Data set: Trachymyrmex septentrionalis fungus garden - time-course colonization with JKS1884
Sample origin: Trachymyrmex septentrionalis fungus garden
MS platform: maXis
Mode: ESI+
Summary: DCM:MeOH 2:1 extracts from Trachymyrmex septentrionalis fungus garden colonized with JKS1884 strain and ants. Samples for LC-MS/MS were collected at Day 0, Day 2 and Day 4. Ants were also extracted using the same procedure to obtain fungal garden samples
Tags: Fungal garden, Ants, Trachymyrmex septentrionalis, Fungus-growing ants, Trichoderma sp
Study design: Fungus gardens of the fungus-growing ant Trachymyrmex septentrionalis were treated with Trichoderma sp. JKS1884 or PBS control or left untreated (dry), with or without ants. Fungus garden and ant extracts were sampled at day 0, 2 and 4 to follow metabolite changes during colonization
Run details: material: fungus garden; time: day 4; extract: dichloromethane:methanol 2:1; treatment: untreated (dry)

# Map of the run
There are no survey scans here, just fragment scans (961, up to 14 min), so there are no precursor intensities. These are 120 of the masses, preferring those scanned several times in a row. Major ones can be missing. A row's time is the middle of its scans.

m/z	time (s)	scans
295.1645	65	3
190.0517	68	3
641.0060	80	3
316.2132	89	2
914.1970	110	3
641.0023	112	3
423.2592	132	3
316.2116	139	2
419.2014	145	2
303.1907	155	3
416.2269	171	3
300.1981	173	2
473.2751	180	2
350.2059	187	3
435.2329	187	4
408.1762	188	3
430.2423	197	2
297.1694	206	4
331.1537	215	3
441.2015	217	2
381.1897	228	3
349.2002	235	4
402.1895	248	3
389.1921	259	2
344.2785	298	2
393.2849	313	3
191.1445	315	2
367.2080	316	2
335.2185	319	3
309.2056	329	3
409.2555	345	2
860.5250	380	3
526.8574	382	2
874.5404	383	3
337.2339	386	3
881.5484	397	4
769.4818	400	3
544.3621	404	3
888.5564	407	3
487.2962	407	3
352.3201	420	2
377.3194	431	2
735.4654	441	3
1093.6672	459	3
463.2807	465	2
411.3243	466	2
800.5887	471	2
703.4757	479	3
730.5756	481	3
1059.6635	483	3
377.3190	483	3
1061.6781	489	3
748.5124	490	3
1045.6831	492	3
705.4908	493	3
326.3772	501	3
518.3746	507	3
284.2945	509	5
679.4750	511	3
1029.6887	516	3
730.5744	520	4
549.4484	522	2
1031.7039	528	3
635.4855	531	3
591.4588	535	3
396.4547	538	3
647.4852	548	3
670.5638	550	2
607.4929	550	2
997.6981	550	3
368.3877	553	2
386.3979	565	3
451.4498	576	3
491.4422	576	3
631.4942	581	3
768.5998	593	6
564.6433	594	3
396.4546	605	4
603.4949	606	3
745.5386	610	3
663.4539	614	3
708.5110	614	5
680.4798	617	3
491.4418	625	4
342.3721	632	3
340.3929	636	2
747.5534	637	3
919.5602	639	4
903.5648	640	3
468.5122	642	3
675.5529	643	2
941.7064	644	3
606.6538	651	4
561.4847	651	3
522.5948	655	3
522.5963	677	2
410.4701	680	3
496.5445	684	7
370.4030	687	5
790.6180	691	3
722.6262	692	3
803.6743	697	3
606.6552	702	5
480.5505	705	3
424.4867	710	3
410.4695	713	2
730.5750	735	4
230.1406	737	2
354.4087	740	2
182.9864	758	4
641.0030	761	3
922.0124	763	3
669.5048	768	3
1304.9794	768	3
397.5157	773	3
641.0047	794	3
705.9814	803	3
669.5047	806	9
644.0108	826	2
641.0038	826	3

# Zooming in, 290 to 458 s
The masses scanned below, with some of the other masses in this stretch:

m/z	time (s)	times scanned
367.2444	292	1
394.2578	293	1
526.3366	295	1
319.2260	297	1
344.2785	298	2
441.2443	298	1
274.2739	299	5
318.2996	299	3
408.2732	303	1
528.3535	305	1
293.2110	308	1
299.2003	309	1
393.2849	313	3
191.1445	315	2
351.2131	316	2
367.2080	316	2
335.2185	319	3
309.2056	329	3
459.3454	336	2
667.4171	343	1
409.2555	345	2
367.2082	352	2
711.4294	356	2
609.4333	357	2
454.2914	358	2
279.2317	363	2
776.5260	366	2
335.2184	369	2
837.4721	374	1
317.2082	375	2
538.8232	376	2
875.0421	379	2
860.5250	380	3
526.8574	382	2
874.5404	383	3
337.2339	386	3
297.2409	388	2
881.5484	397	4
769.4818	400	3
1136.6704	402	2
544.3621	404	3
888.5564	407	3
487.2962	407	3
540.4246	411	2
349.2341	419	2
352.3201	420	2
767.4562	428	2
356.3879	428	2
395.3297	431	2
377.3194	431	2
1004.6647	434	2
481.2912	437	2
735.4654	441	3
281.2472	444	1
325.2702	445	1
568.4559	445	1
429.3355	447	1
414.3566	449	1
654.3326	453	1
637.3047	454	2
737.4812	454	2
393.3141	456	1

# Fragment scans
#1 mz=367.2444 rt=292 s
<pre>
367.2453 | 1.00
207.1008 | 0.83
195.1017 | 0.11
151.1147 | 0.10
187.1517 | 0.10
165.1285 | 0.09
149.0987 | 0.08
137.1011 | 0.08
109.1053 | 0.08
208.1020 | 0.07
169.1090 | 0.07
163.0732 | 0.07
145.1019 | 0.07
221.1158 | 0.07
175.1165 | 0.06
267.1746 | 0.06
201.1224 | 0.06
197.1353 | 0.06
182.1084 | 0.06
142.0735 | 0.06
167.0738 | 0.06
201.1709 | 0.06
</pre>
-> By mass alone: 145.1019 C11H13+.

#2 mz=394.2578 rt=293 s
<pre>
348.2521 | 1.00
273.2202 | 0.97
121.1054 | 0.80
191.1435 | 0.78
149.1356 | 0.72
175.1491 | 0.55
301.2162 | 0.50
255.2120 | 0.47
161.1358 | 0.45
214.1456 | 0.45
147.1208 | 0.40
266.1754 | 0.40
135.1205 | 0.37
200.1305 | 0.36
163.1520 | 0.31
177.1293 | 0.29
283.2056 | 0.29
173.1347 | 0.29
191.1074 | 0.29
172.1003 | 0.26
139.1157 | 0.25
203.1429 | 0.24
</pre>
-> Not annotated.

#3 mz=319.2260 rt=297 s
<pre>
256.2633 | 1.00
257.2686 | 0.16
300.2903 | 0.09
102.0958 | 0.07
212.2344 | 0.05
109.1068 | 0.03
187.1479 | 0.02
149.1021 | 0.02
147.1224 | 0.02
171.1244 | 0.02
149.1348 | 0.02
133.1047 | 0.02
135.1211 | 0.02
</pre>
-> Ion C20H31O3+, likely [M+H]+ of C20H30O3; structure open. Much of the strong signal is not assigned to this ion.

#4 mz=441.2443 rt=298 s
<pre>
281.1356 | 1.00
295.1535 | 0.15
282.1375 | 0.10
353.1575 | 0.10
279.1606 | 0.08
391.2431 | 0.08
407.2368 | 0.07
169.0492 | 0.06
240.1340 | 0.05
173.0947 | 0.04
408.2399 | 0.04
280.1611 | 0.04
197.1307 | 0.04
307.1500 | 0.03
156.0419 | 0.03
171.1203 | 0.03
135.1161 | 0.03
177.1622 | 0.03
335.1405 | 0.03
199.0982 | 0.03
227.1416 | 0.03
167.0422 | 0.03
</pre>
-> Tentative composition C21H38NaO8+. Estimated probability 0.51.
Peaks:
- m/z 353.1575 C16H26NaO7+ (loss of C5H12O)
- m/z 295.1535 C14H24NaO5+
- m/z 281.1356 C13H22NaO5+
- m/z 173.0947 C10H14NaO+
- m/z 169.0492 C6H10NaO4+

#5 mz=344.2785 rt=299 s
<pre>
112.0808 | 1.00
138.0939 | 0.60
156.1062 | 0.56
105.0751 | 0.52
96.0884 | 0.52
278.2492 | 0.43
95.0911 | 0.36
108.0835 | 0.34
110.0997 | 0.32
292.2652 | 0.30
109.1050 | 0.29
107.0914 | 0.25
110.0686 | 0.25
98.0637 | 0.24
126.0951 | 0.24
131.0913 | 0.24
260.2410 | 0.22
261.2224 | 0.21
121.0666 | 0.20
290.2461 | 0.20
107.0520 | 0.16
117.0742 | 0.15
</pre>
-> The ion is C19H38NO4+. This scan alone may not settle the call. Much of the strong signal is not assigned to this ion.

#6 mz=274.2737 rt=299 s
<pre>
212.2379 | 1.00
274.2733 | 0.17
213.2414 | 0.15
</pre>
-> Tentatively Lauryldiethanolamine, CCCCCCCCCCCCN(CCO)CCO or a related isomer (C16H35NO2, [M+H]+). Estimated probability 0.67. Class: Organonitrogen compounds.
Peaks:
- m/z 274.2733 precursor
- m/z 212.2379 C14H30N+ (loss of C2H6O2)

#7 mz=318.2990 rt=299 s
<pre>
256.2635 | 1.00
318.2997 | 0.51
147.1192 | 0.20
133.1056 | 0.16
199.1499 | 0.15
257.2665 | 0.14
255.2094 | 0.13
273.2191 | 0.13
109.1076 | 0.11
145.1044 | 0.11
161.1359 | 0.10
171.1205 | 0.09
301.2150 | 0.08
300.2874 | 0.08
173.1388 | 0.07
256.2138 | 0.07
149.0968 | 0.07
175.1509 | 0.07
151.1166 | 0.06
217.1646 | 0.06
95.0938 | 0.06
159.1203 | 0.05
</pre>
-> The ion is C18H40NO3+.

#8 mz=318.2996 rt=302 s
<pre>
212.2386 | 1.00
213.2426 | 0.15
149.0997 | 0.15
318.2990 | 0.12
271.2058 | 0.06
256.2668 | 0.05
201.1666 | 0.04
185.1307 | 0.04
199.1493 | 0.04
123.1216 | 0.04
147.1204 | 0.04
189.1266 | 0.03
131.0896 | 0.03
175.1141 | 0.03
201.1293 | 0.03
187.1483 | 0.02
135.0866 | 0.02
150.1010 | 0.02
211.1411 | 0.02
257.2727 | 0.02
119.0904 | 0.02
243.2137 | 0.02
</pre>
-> The ion is C18H40NO3+. Estimated probability 0.94. Class: Organonitrogen compounds.
Peaks:
- m/z 318.2990 precursor
- m/z 212.2386 C14H30N+

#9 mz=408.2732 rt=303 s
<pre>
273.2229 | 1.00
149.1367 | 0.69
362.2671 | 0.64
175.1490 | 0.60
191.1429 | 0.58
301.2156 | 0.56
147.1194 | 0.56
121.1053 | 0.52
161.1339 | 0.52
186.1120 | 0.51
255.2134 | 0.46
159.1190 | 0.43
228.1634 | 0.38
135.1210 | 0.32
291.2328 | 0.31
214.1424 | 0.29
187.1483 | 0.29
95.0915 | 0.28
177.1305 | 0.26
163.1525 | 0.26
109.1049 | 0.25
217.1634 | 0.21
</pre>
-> By mass alone: 161.1339 C12H17+.

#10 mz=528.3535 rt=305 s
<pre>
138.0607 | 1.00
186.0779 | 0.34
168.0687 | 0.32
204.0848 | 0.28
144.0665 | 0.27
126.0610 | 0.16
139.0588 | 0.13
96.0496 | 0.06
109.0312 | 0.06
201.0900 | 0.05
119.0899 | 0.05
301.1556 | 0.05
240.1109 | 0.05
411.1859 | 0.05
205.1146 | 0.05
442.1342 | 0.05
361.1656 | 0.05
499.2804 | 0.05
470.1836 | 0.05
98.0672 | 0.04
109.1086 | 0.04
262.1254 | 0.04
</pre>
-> The ion is C28H50NO8+. Much of the strong signal is not assigned to this ion.

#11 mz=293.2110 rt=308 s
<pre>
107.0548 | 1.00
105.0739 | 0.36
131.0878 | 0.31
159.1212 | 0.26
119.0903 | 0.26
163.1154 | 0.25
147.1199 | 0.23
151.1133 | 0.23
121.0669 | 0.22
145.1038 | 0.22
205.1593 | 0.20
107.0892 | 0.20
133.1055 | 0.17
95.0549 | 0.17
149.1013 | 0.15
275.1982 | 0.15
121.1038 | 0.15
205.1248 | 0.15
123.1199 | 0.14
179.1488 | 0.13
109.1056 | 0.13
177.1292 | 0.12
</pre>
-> The ion is C18H29O3+. This scan alone may not settle the call. Much of the strong signal is not assigned to this ion.

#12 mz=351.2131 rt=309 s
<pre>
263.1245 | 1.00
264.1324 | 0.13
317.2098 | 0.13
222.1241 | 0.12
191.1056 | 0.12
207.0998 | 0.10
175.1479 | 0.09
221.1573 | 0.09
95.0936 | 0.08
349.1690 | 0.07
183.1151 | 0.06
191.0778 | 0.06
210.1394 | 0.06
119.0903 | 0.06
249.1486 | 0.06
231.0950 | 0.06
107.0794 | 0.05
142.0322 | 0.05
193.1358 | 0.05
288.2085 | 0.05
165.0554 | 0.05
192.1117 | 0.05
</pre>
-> The ion is C18H32NaO5+. This scan alone may not settle the call.

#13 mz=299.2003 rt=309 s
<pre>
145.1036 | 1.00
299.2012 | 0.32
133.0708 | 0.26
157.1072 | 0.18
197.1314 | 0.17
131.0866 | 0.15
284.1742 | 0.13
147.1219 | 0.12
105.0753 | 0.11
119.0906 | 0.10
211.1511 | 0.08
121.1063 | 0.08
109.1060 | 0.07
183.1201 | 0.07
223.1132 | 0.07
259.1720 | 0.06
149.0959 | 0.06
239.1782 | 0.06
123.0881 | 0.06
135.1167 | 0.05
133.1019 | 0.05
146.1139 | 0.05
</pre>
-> The ion is C20H27O2+. This scan alone may not settle the call. Much of the strong signal is not assigned to this ion.

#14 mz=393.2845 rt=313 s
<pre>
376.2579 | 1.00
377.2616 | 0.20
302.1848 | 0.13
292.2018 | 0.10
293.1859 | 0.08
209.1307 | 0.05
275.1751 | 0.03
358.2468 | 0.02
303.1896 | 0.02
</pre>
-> The ion is C21H37N4O3+. This ion alone may not settle the call.

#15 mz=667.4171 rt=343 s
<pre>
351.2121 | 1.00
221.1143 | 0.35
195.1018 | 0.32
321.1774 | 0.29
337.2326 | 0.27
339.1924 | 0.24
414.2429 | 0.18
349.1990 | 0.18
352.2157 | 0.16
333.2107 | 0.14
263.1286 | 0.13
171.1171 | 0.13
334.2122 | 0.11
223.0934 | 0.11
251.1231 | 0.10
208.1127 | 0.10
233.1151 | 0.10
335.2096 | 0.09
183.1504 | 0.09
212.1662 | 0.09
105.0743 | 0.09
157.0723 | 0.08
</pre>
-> Tentative composition C38H60NaO8+. Estimated probability 0.58.
Peaks:
- m/z 414.2429 C25H34O5+•
- m/z 335.2096 C16H31O7+
- m/z 263.1286 C15H19O4+
- m/z 233.1151 C12H18NaO3+
- m/z 195.1018 C11H15O3+
- m/z 171.1171 C13H15+

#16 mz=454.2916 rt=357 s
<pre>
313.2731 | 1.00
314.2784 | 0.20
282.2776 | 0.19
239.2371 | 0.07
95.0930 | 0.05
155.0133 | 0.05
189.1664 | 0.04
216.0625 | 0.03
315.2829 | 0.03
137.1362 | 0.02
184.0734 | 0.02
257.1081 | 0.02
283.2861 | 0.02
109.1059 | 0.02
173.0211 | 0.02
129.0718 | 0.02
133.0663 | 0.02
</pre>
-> lysophosphatidylethanolamine; LPE 16:0; C21H44NO7P; [M+H]+.
Peaks:
- m/z 239.2371 C16H31O+

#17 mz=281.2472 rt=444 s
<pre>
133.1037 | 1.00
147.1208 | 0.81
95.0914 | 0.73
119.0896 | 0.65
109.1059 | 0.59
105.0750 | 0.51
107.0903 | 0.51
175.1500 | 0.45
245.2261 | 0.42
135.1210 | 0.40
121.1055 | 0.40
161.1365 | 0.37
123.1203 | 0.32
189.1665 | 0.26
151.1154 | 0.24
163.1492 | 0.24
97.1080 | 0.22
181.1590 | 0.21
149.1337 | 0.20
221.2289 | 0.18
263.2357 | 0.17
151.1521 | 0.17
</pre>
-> The ion is C18H33O2+. This scan alone may not settle the call. Much of the strong signal is not assigned to this ion.

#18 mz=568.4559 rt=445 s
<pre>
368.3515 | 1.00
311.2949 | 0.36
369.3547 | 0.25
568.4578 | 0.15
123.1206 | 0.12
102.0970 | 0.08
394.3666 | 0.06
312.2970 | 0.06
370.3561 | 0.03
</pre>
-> Tentative composition C33H62NO6+. This scan alone may not settle the call.

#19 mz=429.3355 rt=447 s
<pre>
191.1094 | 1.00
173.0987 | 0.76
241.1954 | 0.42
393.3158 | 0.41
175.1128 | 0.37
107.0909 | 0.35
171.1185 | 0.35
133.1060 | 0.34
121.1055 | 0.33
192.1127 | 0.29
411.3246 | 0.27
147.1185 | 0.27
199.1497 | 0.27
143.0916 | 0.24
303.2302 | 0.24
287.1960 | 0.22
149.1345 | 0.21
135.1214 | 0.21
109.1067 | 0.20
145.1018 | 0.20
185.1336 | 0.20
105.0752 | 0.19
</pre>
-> Tentative composition C28H45O3+. This ion alone may not settle the call. Much of the strong signal is not assigned to this ion.

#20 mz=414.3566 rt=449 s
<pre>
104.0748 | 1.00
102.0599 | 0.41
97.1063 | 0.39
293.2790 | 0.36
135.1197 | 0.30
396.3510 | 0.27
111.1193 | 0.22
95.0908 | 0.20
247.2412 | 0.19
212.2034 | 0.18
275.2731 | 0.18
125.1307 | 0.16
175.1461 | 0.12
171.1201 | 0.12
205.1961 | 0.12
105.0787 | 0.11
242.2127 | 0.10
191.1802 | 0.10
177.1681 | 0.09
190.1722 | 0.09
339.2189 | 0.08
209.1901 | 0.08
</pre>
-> Tentative composition C24H48NO4+. Much of the strong signal is not assigned to this ion.

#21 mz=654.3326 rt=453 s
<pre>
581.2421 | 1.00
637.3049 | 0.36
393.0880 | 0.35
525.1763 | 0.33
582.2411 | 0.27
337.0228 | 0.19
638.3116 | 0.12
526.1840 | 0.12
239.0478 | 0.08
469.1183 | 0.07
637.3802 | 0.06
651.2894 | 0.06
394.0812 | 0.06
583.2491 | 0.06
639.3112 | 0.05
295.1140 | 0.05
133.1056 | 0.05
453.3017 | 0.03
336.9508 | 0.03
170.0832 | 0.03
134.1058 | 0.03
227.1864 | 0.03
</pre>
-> Tentative composition C33H54NO8P2+. This scan alone may not settle the call. Estimated probability 0.76.
Peaks:
- m/z 637.3049 C33H51O8P2+ (loss of NH3)
- m/z 582.2411 C28H42NO8P2+ (loss of C5H12)
- m/z 581.2421 C29H43O8P2+ (loss of C4H11N)
- m/z 469.1183 C21H27O8P2+
- m/z 394.0812 C14H22NO8P2+
- m/z 393.0880 C15H23O8P2+
- m/z 295.1140 C22H15O+
- m/z 239.0478 C11H12O4P+

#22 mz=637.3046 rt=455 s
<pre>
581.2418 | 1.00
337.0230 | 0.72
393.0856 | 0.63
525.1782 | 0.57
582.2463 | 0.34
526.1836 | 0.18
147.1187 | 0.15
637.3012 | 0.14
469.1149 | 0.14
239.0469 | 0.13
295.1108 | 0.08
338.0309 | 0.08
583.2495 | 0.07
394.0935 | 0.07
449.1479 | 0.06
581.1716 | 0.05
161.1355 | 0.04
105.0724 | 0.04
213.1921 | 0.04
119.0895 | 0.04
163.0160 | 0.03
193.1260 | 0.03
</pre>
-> Tentative composition C33H51O8P2+.

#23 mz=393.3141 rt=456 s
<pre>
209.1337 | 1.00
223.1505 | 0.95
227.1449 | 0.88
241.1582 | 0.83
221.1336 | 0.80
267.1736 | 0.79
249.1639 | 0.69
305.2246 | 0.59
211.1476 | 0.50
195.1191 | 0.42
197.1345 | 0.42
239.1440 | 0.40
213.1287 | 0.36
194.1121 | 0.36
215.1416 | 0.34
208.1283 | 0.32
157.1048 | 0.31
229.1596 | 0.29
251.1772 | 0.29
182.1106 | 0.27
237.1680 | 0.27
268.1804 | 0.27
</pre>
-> Tentative composition C28H41O+. Estimated probability 0.80.
Peaks:
- m/z 249.1639 C19H21+
- m/z 239.1440 C17H19O+
- m/z 229.1596 C16H21O+
- m/z 227.1449 C16H19O+
- m/z 223.1505 C17H19+
- m/z 221.1336 C17H17+
- m/z 213.1287 C15H17O+
- m/z 209.1337 C16H17+
- m/z 197.1345 C15H17+
- m/z 195.1191 C15H15+
- m/z 182.1106 C14H14+•

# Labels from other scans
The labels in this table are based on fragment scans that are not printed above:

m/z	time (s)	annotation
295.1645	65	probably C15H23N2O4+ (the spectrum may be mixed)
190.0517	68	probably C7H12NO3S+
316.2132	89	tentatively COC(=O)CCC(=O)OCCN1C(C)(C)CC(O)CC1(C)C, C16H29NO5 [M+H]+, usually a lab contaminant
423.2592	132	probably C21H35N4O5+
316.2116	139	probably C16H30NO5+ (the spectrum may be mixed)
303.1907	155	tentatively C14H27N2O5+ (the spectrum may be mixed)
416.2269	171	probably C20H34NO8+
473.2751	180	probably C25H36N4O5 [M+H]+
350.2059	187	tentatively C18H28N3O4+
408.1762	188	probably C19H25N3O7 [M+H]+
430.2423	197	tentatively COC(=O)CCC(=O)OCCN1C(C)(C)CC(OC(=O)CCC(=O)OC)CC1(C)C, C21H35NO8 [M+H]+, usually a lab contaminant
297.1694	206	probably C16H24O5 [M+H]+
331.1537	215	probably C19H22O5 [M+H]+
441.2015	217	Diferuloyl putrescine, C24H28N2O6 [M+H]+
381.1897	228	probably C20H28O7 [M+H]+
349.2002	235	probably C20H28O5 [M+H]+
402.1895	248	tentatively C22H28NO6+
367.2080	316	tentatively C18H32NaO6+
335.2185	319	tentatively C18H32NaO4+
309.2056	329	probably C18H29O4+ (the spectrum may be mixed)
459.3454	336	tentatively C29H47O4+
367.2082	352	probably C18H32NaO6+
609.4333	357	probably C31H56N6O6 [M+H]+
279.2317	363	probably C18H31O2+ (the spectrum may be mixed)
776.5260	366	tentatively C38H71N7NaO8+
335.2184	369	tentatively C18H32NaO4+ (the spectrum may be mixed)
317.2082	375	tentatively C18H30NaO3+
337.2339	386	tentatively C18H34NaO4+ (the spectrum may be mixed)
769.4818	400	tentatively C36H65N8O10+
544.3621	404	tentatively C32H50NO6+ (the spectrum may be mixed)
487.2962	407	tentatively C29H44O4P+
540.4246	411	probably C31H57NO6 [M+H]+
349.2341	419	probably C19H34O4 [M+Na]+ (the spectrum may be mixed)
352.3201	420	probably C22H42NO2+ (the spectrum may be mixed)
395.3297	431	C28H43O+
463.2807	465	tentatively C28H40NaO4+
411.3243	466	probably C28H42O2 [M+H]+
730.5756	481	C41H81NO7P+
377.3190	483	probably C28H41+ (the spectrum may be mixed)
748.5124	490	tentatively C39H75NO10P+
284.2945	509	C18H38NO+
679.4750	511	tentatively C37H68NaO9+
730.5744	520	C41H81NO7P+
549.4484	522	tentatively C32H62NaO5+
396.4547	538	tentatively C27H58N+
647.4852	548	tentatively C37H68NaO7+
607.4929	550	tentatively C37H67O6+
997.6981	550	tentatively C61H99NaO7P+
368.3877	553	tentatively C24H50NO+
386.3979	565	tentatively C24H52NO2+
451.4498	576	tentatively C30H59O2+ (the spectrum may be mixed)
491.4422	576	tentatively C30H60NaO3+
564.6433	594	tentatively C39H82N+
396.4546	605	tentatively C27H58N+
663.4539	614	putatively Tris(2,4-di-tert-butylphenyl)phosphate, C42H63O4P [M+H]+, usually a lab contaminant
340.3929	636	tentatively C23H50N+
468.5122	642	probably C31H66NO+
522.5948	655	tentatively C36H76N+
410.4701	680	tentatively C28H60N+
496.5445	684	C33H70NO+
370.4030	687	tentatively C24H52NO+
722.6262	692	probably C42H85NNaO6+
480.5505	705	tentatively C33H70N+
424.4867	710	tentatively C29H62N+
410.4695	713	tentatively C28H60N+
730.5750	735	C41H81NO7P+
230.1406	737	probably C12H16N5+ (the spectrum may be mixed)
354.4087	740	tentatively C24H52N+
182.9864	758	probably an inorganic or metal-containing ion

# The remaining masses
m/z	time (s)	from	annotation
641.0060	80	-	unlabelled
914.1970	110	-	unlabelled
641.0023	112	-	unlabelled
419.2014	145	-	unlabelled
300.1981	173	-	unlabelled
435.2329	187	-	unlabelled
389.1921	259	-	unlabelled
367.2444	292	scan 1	unlabelled
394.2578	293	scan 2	unlabelled
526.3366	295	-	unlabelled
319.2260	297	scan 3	probably C20H30O3 [M+H]+ (the spectrum may be mixed)
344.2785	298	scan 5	probably C19H38NO4+ (the spectrum may be mixed)
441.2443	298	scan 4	tentatively C21H38NaO8+
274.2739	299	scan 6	tentatively Lauryldiethanolamine or an isomer, C16H35NO2 [M+H]+, usually a lab contaminant
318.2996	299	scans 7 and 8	probably C18H40NO3+
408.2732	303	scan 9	unlabelled
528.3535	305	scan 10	probably C28H50NO8+ (the spectrum may be mixed)
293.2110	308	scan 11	probably C18H29O3+ (the spectrum may be mixed)
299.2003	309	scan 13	probably C20H27O2+ (the spectrum may be mixed)
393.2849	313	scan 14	probably C21H37N4O3+
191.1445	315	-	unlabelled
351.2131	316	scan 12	probably C18H32NaO5+
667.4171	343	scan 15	tentatively C38H60NaO8+
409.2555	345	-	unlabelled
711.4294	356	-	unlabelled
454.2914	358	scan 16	LPE 16:0, C21H44NO7P [M+H]+
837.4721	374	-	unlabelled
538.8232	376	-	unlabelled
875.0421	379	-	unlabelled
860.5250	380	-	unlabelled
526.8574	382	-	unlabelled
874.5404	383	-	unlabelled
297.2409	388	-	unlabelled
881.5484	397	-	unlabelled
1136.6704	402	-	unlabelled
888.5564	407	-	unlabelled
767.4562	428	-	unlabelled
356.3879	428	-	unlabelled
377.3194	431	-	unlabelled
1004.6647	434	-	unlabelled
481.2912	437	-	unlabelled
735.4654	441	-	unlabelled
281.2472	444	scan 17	probably C18H33O2+ (the spectrum may be mixed)
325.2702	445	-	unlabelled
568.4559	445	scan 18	tentatively C33H62NO6+
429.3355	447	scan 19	tentatively C28H45O3+ (the spectrum may be mixed)
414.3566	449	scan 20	tentatively C24H48NO4+ (the spectrum may be mixed)
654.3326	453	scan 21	tentatively C33H54NO8P2+
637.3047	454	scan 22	tentatively C33H51O8P2+
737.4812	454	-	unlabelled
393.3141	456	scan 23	tentatively C28H41O+
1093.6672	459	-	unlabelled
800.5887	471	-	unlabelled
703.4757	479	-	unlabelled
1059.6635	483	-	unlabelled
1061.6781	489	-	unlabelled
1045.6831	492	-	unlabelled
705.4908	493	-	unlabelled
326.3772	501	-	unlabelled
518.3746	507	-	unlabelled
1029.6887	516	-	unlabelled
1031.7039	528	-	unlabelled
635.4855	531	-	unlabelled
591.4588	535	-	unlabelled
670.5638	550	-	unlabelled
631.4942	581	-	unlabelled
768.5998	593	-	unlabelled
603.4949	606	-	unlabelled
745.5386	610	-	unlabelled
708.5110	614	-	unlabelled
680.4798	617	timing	probably [M+NH4]+ of the molecule that gives 663.4539 (putatively Tris(2,4-di-tert-butylphenyl)phosphate), usually a lab contaminant
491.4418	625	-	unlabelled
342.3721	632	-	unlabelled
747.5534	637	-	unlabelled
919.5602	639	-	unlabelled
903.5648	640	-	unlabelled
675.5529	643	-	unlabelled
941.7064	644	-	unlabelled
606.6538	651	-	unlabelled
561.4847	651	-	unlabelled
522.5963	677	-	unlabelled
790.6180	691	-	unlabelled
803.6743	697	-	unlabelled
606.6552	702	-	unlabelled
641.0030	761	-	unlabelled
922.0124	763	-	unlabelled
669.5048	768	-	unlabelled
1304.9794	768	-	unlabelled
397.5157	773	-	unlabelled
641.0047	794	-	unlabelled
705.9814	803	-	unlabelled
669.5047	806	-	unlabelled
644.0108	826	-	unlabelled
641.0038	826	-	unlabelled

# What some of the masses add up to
- At 614 s, 2 masses probably come from one molecule, putatively Tris(2,4-di-tert-butylphenyl)phosphate (C42H63O4P), usually a lab contaminant: 663.4539 [M+H]+ and 680.4798 [M+NH4]+.